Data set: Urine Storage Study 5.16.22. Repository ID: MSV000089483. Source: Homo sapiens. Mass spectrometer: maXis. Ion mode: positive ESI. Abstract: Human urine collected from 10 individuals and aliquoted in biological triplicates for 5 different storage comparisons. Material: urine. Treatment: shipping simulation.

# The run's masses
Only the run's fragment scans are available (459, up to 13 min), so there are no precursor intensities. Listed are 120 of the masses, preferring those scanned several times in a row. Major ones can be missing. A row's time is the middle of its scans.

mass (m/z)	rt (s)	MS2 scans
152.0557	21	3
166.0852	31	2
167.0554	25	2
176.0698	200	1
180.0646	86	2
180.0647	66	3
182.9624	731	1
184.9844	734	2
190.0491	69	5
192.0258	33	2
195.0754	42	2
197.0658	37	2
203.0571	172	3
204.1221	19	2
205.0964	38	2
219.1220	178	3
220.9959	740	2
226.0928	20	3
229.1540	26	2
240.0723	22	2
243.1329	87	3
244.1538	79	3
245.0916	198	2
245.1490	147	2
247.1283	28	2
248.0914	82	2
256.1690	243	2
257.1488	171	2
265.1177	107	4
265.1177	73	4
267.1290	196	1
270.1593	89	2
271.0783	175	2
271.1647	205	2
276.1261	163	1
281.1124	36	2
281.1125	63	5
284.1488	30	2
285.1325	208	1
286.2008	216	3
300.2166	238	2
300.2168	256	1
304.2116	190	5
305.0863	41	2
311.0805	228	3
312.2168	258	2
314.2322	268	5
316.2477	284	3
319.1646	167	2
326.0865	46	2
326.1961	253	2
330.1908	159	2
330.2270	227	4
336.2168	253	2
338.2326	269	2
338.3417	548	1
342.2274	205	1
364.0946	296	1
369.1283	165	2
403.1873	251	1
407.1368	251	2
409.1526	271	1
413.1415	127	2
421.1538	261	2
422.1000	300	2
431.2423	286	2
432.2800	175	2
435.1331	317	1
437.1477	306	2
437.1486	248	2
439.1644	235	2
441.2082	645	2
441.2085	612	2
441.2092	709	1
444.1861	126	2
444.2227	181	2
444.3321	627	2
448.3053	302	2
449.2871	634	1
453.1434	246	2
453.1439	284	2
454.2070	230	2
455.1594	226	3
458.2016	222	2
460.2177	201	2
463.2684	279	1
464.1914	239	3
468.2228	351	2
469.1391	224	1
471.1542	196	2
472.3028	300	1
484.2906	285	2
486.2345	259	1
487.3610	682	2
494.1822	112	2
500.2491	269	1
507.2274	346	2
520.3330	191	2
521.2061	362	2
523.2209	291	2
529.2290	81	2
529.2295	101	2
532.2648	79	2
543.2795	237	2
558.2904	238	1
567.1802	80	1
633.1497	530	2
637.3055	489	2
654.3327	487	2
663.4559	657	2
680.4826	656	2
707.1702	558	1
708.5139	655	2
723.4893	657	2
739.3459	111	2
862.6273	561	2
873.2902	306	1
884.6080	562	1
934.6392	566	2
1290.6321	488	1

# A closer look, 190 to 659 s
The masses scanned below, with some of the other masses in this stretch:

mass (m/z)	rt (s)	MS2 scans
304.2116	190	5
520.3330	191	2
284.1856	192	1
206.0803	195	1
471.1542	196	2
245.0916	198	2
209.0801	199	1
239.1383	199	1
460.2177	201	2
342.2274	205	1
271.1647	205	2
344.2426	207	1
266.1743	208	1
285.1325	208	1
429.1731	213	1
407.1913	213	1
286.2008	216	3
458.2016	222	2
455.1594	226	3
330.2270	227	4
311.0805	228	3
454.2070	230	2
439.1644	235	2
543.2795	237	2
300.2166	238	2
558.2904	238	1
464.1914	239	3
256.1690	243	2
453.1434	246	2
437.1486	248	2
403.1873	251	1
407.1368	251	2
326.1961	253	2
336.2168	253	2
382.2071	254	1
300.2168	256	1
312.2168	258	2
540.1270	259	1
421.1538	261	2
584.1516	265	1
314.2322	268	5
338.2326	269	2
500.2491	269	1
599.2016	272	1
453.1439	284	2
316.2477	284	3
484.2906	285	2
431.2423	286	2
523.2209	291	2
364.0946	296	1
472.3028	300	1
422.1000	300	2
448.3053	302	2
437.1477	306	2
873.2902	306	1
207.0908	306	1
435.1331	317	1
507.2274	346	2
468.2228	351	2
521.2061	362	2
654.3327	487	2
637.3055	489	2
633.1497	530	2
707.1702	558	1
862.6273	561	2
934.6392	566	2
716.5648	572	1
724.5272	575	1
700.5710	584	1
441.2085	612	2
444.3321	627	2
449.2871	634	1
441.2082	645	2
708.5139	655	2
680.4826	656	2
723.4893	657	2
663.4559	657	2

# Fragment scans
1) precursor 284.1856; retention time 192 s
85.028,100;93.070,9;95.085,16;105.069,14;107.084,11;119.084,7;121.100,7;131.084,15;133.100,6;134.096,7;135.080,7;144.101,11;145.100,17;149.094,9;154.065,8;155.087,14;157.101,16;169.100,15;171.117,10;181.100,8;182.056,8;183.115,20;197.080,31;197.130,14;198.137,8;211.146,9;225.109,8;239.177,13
acylcarnitine; CAR 8:2; C15H25NO4; [M+H]+. Double-bond position and branching are not determined.
Peak formulas, by exact mass: 225.109: C12H17O4+ (C3H9N lost); 197.080: C10H13O4+ (C5H13N lost); 183.115: C14H15+; 181.100: C14H13+; 169.100: C13H13+; 157.101: C12H13+; 154.065: C11H8N+; 149.094: C10H13O+ (C5H13NO3 lost); 145.100: C11H13+; 144.101: C7H14NO2+ (C8H12O2 lost); 135.080: C9H11O+ (C6H15NO3 lost); 134.096: C9H12N+ (C6H14O4 lost); 133.100: C10H13+ (C5H13NO4 lost); 131.084: C10H11+; 121.100: C9H13+ (C6H13NO4 lost); 119.084: C9H11+ (C6H15NO4 lost); 107.084: C8H11+ (C7H15NO4 lost); 105.069: C8H9+ (C7H17NO4 lost); 95.085: C7H11+ (C8H15NO4 lost); 93.070: C7H9+ (C8H17NO4 lost); 85.028: C4H5O2+ (C11H21NO2 lost)

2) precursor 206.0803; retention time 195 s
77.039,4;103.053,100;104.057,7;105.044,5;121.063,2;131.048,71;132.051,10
The ion is C11H12NO3+. Confidence 0.92.
Peak formulas, by exact mass: 131.048: C9H7O+ (C2H5NO2 lost); 103.053: C8H7+ (C3H5NO3 lost); 77.039: C6H5+ (C5H7NO3 lost)

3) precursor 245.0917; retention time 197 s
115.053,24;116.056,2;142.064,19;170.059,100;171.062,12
Ion C13H13N2O3+, likely [M+H]+ of C13H12N2O3; structure open. Confidence 1.00.
Peak formulas, by exact mass: 170.059: C11H8NO+ (C2H5NO2 lost); 142.064: C10H8N+ (C3H5NO3 lost); 115.053: C9H7+ (C4H6N2O3 lost)

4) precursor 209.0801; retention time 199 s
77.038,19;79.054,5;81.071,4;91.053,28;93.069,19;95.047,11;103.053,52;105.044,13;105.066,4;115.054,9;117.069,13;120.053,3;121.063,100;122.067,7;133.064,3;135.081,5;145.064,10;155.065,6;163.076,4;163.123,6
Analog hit: N-acetylphenylalanine | CC(=O)NC(Cc1ccccc1)C(=O)O | [M+H]+ | delta +0.9840 | +O -HN. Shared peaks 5, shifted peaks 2. Likely C11H12O4, observed as [M+H]+. The scaffold is a hypothesis.
Peak formulas, by exact mass: 121.063: C8H9O+ (C3H4O3 lost); 103.053: C8H7+ (C3H6O4 lost); 93.069: C7H9+ (C4H4O4 lost); 91.053: C7H7+ (C4H6O4 lost); 79.054: C6H7+ (C5H6O4 lost); 77.038: C6H5+ (C5H8O4 lost)

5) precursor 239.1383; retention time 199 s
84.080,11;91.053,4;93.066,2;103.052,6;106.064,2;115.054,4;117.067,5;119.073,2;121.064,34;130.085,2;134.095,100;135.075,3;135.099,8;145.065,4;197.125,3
Ion C12H19N2O3+, likely [M+H]+ of C12H18N2O3; structure open. Confidence 0.92. Likely class: Carboxylic acids and derivatives.
Structure candidates for C12H18N2O3 [M+H]+, most likely first: 0.21 CC(=O)NC(CCCCn1cccc1)C(=O)O (in silico); 0.79 something else
Peak formulas, by exact mass: 145.065: C10H9O+; 134.095: C9H12N+ (C3H7NO3 lost); 121.064: C8H9O+ (C4H10N2O2 lost); 84.080: C5H10N+ (C7H9NO3 lost)

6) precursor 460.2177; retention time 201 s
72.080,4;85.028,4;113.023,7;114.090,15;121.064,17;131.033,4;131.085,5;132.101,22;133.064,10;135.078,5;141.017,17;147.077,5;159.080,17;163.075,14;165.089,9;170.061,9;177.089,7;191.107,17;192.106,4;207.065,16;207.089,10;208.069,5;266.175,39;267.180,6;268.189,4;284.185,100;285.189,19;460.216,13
Ion C21H34NO10+, likely [M+H]+ of C21H33NO10; structure open. Confidence 0.91. Likely class: Organooxygen compounds.
Peak formulas, by exact mass: 460.216: C21H34NO10+ precursor; 284.185: C15H26NO4+ (C6H8O6 lost); 268.189: C15H26NO3+ (C6H8O7 lost); 207.089: C11H13NO3+•; 207.065: C14H9NO+•; 177.089: C11H13O2+; 165.089: C10H13O2+; 159.080: C11H11O+; 141.017: C6H5O4+; 135.078: C9H11O+; 133.064: C9H9O+; 132.101: C6H14NO2+; 131.085: C10H11+; 131.033: C5H7O4+; 121.064: C8H9O+; 114.090: C6H12NO+; 113.023: C5H5O3+; 85.028: C4H5O2+; 72.080: C4H10N+

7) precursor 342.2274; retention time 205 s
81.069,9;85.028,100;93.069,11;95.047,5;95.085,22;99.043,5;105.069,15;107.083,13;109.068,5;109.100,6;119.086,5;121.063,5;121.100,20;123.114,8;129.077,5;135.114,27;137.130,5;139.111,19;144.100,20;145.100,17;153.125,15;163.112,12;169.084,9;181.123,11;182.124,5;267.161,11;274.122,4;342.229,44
Fragments are those of a acylcarnitine. Mass fits CAR 11:2;O, C18H31NO5, as [M+H]+.
Peak formulas, by exact mass: 342.229: C18H32NO5+ precursor; 169.084: C9H13O3+ (C9H19NO2 lost); 145.100: C11H13+; 144.100: C7H14NO2+ (C11H18O3 lost); 139.111: C9H15O+; 121.100: C9H13+; 121.063: C8H9O+; 109.100: C8H13+; 105.069: C8H9+; 99.043: C5H7O2+; 95.085: C7H11+; 93.069: C7H9+; 85.028: C4H5O2+; 81.069: C6H9+

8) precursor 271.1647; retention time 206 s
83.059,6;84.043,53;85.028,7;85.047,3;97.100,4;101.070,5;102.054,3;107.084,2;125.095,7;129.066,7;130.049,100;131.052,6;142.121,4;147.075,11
Ion C13H23N2O4+, likely [M+H]+ of C13H22N2O4; structure open. Confidence 0.94.
Peak formulas, by exact mass: 147.075: C5H11N2O3+ (C8H12O lost); 130.049: C5H8NO3+ (C8H15NO lost); 129.066: C5H9N2O2+ (C8H14O2 lost); 125.095: C8H13O+ (C5H10N2O3 lost); 101.070: C4H9N2O+ (C9H14O3 lost); 97.100: C7H13+ (C6H10N2O4 lost); 85.028: C4H5O2+ (C9H18N2O2 lost); 84.043: C4H6NO+ (C9H17NO3 lost); 83.059: C4H7N2+ (C9H16O4 lost)

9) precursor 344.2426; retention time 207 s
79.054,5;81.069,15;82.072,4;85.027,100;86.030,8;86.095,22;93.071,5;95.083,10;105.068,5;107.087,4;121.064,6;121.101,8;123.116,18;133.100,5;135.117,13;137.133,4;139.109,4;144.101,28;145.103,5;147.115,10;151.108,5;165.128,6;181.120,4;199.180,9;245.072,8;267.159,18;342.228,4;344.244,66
[M+H]+ of CAR 11:1;O, C18H33NO5 (rule-based lipid annotation). Only the carbons, unsaturation and extra oxygens of the chain are known.
Peak formulas, by exact mass: 344.244: C18H34NO5+ precursor; 267.159: C15H23O4+; 181.120: C11H17O2+ (C7H17NO3 lost); 147.115: C11H15+; 144.101: C7H14NO2+; 135.117: C10H15+; 133.100: C10H13+; 123.116: C9H15+; 121.101: C9H13+; 121.064: C8H9O+; 105.068: C8H9+; 86.095: C5H12N+; 85.027: C4H5O2+; 81.069: C6H9+; 79.054: C6H7+

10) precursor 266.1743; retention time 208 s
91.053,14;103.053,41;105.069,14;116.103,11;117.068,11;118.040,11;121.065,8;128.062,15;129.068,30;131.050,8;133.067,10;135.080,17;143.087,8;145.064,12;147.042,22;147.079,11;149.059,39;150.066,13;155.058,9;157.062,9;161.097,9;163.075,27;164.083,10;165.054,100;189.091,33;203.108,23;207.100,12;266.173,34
The ion is C15H24NO3+. Confidence 1.00.
Peak formulas, by exact mass: 266.173: C15H24NO3+ precursor; 207.100: C12H15O3+ (C3H9N lost); 189.091: C12H13O2+; 165.054: C9H9O3+ (C6H15N lost); 163.075: C10H11O2+ (C5H13NO lost); 150.066: C9H10O2+•; 149.059: C9H9O2+ (C6H15NO lost); 147.079: C10H11O+ (C5H13NO2 lost); 145.064: C10H9O+; 135.080: C9H11O+ (C6H13NO2 lost); 129.068: C10H9+; 121.065: C8H9O+ (C7H15NO2 lost); 118.040: C8H6O+•; 105.069: C8H9+ (C7H15NO3 lost); 103.053: C8H7+ (C7H17NO3 lost); 91.053: C7H7+ (C8H17NO3 lost)

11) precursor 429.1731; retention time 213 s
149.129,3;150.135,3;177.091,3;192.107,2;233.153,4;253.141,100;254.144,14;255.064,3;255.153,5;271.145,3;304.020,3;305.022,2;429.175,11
The ion is C18H30NaO10+. Confidence 0.98.
Peak formulas, by exact mass: 429.175: C18H30NaO10+ precursor; 255.153: C12H24NaO4+ (C6H6O6 lost)

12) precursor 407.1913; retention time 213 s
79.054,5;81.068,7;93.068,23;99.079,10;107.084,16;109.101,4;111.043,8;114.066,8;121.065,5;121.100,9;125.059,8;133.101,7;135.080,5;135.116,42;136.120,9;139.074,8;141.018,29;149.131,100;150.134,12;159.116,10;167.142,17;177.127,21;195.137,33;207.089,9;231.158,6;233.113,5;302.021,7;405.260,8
Ion C18H31O10+, likely [M+H]+ of C18H30O10; structure open. Confidence 0.94.
Peak formulas, by exact mass: 231.158: C12H23O4+ (C6H8O6 lost); 195.137: C12H19O2+; 177.127: C12H17O+; 167.142: C11H19O+; 159.116: C12H15+; 149.131: C11H17+; 141.018: C6H5O4+; 139.074: C8H11O2+; 135.116: C10H15+; 135.080: C9H11O+; 133.101: C10H13+; 125.059: C7H9O2+; 121.100: C9H13+; 121.065: C8H9O+; 111.043: C6H7O2+; 109.101: C8H13+; 107.084: C8H11+; 99.079: C6H11O+; 93.068: C7H9+; 79.054: C6H7+

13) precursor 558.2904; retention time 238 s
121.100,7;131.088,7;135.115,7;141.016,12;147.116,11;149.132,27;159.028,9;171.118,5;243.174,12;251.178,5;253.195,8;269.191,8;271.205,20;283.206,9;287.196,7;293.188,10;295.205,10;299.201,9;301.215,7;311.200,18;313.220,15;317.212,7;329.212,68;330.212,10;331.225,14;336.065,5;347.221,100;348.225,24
The ion is C27H44NO11+. Confidence 0.97.
Peak formulas, by exact mass: 331.225: C21H31O3+; 329.212: C24H27N+•; 301.215: C20H29O2+; 299.201: C20H27O2+; 295.205: C21H27O+; 293.188: C21H25O+; 271.205: C19H27O+; 251.178: C19H23+; 243.174: C17H23O+; 159.028: C6H7O5+; 149.132: C11H17+; 147.116: C11H15+; 135.115: C10H15+; 121.100: C9H13+

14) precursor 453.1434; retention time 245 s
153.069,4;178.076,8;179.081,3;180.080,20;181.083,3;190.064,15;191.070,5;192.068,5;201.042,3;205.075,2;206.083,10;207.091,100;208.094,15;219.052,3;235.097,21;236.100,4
The ion is C22H22ClN6O3+. Confidence 0.93.
Peak formulas, by exact mass: 190.064: C14H8N+; 180.080: C13H10N+

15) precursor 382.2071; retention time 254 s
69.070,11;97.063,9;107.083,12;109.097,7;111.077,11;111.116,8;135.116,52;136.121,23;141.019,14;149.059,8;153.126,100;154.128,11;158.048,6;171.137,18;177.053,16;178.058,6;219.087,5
Ion C16H32NO9+, likely [M+NH4]+ of C16H28O9; structure open. Confidence 0.97.
Peak formulas, by exact mass: 177.053: C10H9O3+; 171.137: C10H19O2+; 153.126: C10H17O+; 149.059: C9H9O2+; 135.116: C10H15+; 111.116: C8H15+; 97.063: C6H9O+; 69.070: C5H9+

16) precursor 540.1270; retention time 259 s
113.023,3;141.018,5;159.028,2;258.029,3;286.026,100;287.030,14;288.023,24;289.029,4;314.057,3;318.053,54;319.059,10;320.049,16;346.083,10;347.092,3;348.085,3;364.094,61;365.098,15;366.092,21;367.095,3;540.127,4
Ion C24H27ClNO11+, likely [M+H]+ of C24H26ClNO11; structure open. Confidence 0.96.
Structure candidates for C24H26ClNO11 [M+H]+, most likely first: 0.17 CCOC(=O)c1c(COC2OC(C(=O)O)C(O)C(O)C2O)nc(C)c(C(=O)OC)c1-c1ccccc1Cl (in silico); 0.83 something else
Peak formulas, by exact mass: 540.127: C24H27ClNO11+ precursor; 366.092: C14H21ClNO8+ (C10H6O3 lost); 364.094: C18H19ClNO5+ (C6H8O6 lost); 346.083: C18H17ClNO4+ (C6H10O7 lost); 320.049: C12H15ClNO7+; 318.053: C12H14O10+•; 288.023: C11H11ClNO6+; 141.018: C6H5O4+

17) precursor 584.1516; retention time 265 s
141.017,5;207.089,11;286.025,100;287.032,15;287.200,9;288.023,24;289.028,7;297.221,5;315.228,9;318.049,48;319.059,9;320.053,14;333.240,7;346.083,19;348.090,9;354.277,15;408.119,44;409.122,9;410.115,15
Ion C26H31ClNO12+, likely [M+H]+ of C26H30ClNO12; structure open. Confidence 0.95.
Structure candidates for C26H30ClNO12 [M+H]+, most likely first: 0.11 CCOC(=O)c1c(COCCOC2OC(C(=O)O)C(O)C(O)C2O)nc(C)c(C(=O)OC)c1-c1ccccc1Cl (in silico); 0.89 something else
Peak formulas, by exact mass: 408.119: C20H23ClNO6+ (C6H8O6 lost); 348.090: C13H18NO10+; 346.083: C18H17ClNO4+; 319.059: C19H11O5+; 318.049: C16H13ClNO4+; 297.221: C21H29O+; 287.200: C19H27O2+; 207.089: C11H13NO3+•; 141.017: C6H5O4+

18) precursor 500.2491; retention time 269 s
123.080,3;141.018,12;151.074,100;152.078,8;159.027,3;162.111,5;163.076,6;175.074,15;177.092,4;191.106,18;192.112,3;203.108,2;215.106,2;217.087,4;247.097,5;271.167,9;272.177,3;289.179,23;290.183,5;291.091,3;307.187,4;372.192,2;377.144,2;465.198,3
Ion C24H38NO10+, likely [M+NH4]+ of C24H34O10; structure open. Confidence 0.97.
Peak formulas, by exact mass: 307.187: C18H27O4+ (C6H11NO6 lost); 289.179: C18H25O3+; 271.167: C18H23O2+; 191.106: C12H15O2+; 175.074: C11H11O2+; 162.111: C7H16NO3+; 151.074: C9H11O2+; 141.018: C6H5O4+

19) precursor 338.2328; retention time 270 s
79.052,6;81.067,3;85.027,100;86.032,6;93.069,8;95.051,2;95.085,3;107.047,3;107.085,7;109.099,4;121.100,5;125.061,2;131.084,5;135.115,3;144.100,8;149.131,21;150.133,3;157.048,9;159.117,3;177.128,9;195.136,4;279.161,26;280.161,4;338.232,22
The ion is C19H32NO4+. Confidence 1.00.
Peak formulas, by exact mass: 338.232: C19H32NO4+ precursor; 157.048: C7H9O4+ (C12H23N lost); 149.131: C11H17+ (C8H15NO4 lost); 144.100: C7H14NO2+ (C12H18O2 lost); 131.084: C10H11+; 121.100: C9H13+; 107.085: C8H11+; 93.069: C7H9+; 85.027: C4H5O2+

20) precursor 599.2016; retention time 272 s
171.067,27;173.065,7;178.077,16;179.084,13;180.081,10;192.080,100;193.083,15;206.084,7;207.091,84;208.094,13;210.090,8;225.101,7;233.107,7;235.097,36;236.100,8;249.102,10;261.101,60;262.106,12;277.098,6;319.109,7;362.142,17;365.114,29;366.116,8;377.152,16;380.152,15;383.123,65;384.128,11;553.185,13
Ion C28H32ClN6O7+, likely [M+H]+ of C28H31ClN6O7; structure open. Confidence 0.95. Likely class: Benzene and substituted derivatives.
Structure candidates for C28H31ClN6O7 [M+H]+, most likely first: 0.41 losartan n2-glucuronide, CCCCc1nc(Cl)c(CO)n1Cc1ccc(-c2ccccc2-c2nnn(C3OC(C(=O)O)C(O)C(O)C3O)n2)cc1; 0.27 CCCCc1nc(Cl)c(CO)n1Cc1ccc(-c2ccccc2-c2nnnn2C2OC(C(=O)O)C(O)C(O)C2O)cc1; 0.03 CCCCc1nc(Cl)c(COC2OC(C(=O)O)C(O)C(O)C2O)n1Cc1ccc(-c2ccccc2-c2nn[nH]n2)cc1; 0.29 something else
Peak formulas, by exact mass: 210.090: C14H12NO+; 192.080: C14H10N+; 180.081: C13H10N+; 179.084: C14H11+; 178.077: C14H10+•; 173.065: C5H9N4O3+; 171.067: C8H12ClN2+

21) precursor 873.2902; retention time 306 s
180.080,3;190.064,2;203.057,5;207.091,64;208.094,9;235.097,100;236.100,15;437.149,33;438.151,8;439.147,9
The ion is C44H43Cl2N12O4+. Confidence 0.99. Likely class: Benzene and substituted derivatives.

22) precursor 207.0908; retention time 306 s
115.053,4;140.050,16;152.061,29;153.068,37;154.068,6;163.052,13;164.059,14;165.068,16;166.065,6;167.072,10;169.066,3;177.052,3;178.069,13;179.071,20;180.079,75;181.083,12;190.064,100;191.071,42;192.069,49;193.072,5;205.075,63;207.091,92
The ion is C14H11N2+. Confidence 1.00.
Peak formulas, by exact mass: 207.091: C14H11N2+ precursor; 191.071: C14H9N+•; 190.064: C14H8N+ (NH3 lost); 180.079: C13H10N+ (HCN lost); 179.071: C13H9N+•; 166.065: C12H8N+ (C2H3N lost); 165.068: C13H9+ (CH2N2 lost); 163.052: C13H7+ (CH4N2 lost); 153.068: C12H9+ (C2H2N2 lost); 152.061: C12H8+•

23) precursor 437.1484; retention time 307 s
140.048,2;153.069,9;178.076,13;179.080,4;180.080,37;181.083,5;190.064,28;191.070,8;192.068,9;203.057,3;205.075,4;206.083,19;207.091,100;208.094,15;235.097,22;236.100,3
[M+H]+, C22H21ClN6O2, c1(CCCC)nc(Cl)c(C(=O)O)n1Cc1ccc(-c2ccccc2-c2nn[nH]n2)cc1, Losartan carboxylic acid [level 2].
Peak formulas, by exact mass: 205.075: C14H9N2+; 203.057: C8H12ClN2O2+ (piece *n1c(CCCC)nc(Cl)c1C(=O)O); 190.064: C14H8N+; 180.080: C13H10N+; 178.076: C14H10+•; 153.069: C12H9+; 140.048: C10H6N+

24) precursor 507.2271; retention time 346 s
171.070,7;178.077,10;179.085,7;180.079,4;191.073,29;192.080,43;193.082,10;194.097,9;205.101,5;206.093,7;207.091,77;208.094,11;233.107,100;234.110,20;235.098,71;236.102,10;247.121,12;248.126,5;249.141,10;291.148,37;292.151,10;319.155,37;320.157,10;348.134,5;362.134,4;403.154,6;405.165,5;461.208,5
Ion C27H32ClN6O2+, likely [M+H]+ of C27H31ClN6O2; structure open. Confidence 0.97.
Peak formulas, by exact mass: 403.154: C25H24ClN2O+ (C2H8N4O lost); 362.134: C17H21ClN5O2+ (C10H11N lost); 206.093: C9H17ClNO2+; 192.080: C14H10N+; 180.079: C13H10N+; 179.085: C14H11+

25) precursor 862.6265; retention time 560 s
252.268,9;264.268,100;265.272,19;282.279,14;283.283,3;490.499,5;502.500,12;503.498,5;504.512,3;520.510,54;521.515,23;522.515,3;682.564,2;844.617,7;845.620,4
[M+H]+ of Hex2Cer 18:1;O2/16:0, C46H87NO13; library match, given at the level the spectrum supports.
Peak formulas, by exact mass: 504.512: C34H66NO+; 282.279: C18H36NO+; 264.268: C18H34N+; 252.268: C17H34N+

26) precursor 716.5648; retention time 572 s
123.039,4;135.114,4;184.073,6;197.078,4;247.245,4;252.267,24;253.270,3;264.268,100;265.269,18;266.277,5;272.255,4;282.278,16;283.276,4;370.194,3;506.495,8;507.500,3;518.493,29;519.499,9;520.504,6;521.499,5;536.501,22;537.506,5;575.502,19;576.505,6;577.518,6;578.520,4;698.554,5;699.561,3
Ion C40H78NO9+, likely [M+H]+ of C40H77NO9; structure open. Confidence 0.98. Likely class: Sphingolipids.
Peak formulas, by exact mass: 698.554: C40H76NO8+ (H2O lost); 577.518: C37H69O4+ (C3H9NO5 lost); 575.502: C37H67O4+; 536.501: C34H66NO3+ (C6H12O6 lost); 520.504: C34H66NO2+ (C6H12O7 lost); 518.493: C34H64NO2+ (C6H14O7 lost); 282.278: C18H36NO+; 264.268: C18H34N+; 252.267: C17H34N+; 197.078: C10H13O4+

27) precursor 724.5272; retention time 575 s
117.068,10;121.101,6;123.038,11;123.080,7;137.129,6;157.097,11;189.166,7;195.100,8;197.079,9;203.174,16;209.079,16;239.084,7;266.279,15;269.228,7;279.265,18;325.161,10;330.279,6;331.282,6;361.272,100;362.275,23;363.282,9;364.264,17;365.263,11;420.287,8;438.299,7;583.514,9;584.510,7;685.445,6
The ion is C41H75NO7P+. Confidence 0.99. Likely class: Glycerophospholipids.
Peak formulas, by exact mass: 584.510: C35H71NO3P+ (C6H4O4 lost); 583.514: C36H72O3P+ (C5H3NO4 lost); 420.287: C21H43NO5P+; 361.272: C23H37O3+; 331.282: C19H39O4+; 330.279: C22H36NO+; 279.265: C19H35O+; 239.084: C19H11+; 209.079: C11H13O4+; 197.079: C10H13O4+; 195.100: C11H15O3+; 123.080: C8H11O+; 121.101: C9H13+; 117.068: C9H9+

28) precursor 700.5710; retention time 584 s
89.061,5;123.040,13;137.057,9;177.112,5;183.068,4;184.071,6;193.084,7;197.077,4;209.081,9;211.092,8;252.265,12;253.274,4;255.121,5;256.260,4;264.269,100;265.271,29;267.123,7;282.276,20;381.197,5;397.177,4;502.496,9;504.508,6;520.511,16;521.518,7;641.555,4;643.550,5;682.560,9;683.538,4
[M+H]+ of HexCer 18:1;O2/16:0, C40H77NO8 (rule-based lipid annotation). Double-bond positions are not determined.
Peak formulas, by exact mass: 683.538: C40H75O8+ (NH3 lost); 682.560: C40H76NO7+ (H2O lost); 643.550: C38H75O7+ (C2H3NO lost); 504.508: C34H66NO+ (C6H12O7 lost); 502.496: C34H64NO+ (C6H14O7 lost); 282.276: C18H36NO+; 256.260: C16H34NO+; 255.121: C13H19O5+; 252.265: C17H34N+; 209.081: C11H13O4+; 193.084: C11H13O3+

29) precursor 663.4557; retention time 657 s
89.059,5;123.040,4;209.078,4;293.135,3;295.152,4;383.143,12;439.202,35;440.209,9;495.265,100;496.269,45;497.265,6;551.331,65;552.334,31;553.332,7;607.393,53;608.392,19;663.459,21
Level 2: Tris(2,4-di-tert-butylphenyl)phosphate | C42H63O4P | [M+H]+ | CC(C)(C)c1ccc(OP(=O)(Oc2ccc(C(C)(C)C)cc2C(C)(C)C)Oc2ccc(C(C)(C)C)cc2C(C)(C)C)c(C(C)(C)C)c1 Stereochemistry is not determined.
Peak formulas, by exact mass: 608.392: C38H57O4P+•; 495.265: C30H40O4P+ (C12H24 lost); 439.202: C26H32O4P+

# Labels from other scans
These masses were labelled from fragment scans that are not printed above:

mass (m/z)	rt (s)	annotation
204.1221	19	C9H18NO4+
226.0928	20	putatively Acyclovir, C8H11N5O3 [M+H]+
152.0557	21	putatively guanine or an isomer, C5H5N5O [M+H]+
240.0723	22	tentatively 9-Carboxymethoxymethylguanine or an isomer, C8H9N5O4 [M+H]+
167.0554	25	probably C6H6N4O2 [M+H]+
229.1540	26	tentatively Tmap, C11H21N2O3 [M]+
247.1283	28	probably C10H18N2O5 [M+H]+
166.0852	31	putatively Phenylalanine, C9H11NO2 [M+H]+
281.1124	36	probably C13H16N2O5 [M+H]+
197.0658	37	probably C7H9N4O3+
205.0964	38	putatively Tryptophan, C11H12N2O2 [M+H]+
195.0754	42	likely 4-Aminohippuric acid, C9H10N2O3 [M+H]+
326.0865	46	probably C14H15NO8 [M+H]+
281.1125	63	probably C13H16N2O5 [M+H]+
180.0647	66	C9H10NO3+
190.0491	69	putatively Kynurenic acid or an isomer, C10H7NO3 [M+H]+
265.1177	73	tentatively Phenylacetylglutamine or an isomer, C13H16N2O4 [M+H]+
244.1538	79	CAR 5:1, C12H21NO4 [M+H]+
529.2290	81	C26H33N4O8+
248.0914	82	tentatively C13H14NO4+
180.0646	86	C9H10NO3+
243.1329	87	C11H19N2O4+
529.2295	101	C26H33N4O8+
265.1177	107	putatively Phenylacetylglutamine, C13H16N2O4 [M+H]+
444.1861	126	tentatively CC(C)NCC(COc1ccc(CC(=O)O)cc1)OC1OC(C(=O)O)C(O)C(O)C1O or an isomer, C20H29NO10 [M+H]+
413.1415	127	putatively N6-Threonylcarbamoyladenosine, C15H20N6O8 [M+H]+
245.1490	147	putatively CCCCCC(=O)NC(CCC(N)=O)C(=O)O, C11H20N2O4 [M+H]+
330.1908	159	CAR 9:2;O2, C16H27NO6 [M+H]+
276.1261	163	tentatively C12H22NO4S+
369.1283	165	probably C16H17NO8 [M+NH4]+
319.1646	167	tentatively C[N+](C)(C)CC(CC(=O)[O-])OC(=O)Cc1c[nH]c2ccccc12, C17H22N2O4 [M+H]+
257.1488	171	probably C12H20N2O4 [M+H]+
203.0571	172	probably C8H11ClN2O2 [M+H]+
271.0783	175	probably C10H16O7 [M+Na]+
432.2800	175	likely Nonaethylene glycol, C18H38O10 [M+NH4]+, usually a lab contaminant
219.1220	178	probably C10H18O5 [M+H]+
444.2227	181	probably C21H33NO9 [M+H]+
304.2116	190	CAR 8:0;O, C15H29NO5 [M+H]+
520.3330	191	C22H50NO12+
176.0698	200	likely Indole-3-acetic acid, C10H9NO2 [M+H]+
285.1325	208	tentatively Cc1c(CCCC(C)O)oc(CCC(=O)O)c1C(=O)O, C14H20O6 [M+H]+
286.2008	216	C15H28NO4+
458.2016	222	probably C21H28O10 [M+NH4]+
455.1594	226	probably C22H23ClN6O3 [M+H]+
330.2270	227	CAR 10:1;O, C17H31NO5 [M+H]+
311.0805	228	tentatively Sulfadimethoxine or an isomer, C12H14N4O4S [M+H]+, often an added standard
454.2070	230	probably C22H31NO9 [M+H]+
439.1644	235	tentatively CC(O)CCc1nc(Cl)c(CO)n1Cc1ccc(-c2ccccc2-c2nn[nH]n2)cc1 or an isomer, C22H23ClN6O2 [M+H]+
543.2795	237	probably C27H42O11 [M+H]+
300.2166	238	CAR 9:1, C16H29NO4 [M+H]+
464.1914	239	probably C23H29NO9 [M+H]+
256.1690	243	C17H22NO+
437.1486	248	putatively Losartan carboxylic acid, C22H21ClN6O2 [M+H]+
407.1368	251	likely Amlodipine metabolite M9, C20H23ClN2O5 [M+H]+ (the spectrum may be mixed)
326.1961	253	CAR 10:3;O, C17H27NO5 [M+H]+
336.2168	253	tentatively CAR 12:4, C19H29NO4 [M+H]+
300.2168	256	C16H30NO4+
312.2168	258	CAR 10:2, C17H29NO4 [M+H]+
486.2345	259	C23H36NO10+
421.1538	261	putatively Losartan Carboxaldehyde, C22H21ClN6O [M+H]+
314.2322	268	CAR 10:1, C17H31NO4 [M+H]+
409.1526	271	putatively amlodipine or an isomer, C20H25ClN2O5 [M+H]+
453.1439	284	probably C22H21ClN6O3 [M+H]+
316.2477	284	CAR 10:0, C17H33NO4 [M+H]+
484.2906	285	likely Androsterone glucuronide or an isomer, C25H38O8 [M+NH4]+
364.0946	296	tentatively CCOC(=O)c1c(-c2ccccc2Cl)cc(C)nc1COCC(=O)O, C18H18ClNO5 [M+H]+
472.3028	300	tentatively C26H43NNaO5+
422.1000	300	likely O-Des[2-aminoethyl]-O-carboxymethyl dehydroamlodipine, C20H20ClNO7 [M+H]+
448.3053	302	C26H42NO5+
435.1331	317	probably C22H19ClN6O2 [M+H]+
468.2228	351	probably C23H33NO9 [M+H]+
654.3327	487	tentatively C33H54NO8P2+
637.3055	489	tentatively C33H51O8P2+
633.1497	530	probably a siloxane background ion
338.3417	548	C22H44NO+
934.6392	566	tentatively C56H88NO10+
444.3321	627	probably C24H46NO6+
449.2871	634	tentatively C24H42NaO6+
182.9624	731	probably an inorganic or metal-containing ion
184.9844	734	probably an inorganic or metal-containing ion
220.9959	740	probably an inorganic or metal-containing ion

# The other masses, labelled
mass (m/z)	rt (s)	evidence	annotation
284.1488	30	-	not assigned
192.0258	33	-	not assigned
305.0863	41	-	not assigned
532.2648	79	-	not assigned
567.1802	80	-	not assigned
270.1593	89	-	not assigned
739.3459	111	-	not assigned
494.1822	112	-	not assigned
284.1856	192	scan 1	CAR 8:2, C15H25NO4 [M+H]+
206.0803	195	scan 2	C11H12NO3+
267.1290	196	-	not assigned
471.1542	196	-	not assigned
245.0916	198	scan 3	probably C13H12N2O3 [M+H]+
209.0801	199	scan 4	probably C11H12O4 [M+H]+
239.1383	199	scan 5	probably C12H18N2O3 [M+H]+
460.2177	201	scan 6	probably C21H33NO10 [M+H]+
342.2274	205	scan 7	CAR 11:2;O, C18H31NO5 [M+H]+
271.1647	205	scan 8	probably C13H22N2O4 [M+H]+
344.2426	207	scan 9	CAR 11:1;O, C18H33NO5 [M+H]+
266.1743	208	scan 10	C15H24NO3+
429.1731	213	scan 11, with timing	probably [M+Na]+ of the molecule that gives 407.1913 (C18H30O10)
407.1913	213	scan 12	probably C18H30O10 [M+H]+
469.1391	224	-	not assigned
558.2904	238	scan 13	C27H44NO11+
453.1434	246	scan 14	C22H22ClN6O3+
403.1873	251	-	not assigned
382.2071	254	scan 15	probably C16H28O9 [M+NH4]+
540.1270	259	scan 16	probably C24H26ClNO11 [M+H]+
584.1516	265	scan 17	probably C26H30ClNO12 [M+H]+
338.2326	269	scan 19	C19H32NO4+
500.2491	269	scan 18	probably C24H34O10 [M+NH4]+
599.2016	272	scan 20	probably C28H31ClN6O7 [M+H]+
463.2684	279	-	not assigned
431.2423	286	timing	probably [M+H-2H2O]+ of the molecule that gives 484.2906 (likely Androsterone glucuronide or an isomer)
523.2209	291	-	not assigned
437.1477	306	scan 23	putatively Losartan carboxylic acid, C22H21ClN6O2 [M+H]+
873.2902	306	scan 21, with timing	probably [2M+H]+ of the molecule that gives 437.1477 (putatively Losartan carboxylic acid)
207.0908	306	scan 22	C14H11N2+
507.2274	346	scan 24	probably C27H31ClN6O2 [M+H]+
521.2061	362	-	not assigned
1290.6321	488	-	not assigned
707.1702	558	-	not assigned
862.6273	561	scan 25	putatively Hex2Cer 18:1;O2/16:0, C46H87NO13 [M+H]+
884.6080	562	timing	probably [M+Na]+ of the molecule that gives 862.6273 (putatively Hex2Cer 18:1;O2/16:0)
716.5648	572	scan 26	probably C40H77NO9 [M+H]+
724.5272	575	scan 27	C41H75NO7P+
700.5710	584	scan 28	HexCer 18:1;O2/16:0, C40H77NO8 [M+H]+
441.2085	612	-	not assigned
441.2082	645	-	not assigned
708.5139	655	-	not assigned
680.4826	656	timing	probably [M+NH4]+ of the molecule that gives 663.4559 (putatively Tris(2,4-di-tert-butylphenyl)phosphate), usually a lab contaminant
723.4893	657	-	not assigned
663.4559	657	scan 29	putatively Tris(2,4-di-tert-butylphenyl)phosphate, C42H63O4P [M+H]+, usually a lab contaminant
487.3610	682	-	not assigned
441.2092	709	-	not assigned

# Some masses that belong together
- At 213 s, 2 masses probably come from one molecule, C18H30O10: 407.1913 [M+H]+ and 429.1731 [M+Na]+.
- At 285 s, 2 masses probably come from one molecule, likely Androsterone glucuronide or an isomer (C25H38O8): 484.2906 [M+NH4]+ and 431.2423 [M+H-2H2O]+.
- At 306 s, 2 masses probably come from one molecule, putatively Losartan carboxylic acid (C22H21ClN6O2): 437.1477 [M+H]+ and 873.2902 [2M+H]+.
- At 561 s, 2 masses probably come from one molecule, putatively Hex2Cer 18:1;O2/16:0 (C46H87NO13): 862.6273 [M+H]+ and 884.6080 [M+Na]+.
- At 657 s, 2 masses probably come from one molecule, putatively Tris(2,4-di-tert-butylphenyl)phosphate (C42H63O4P), usually a lab contaminant: 663.4559 [M+H]+ and 680.4826 [M+NH4]+.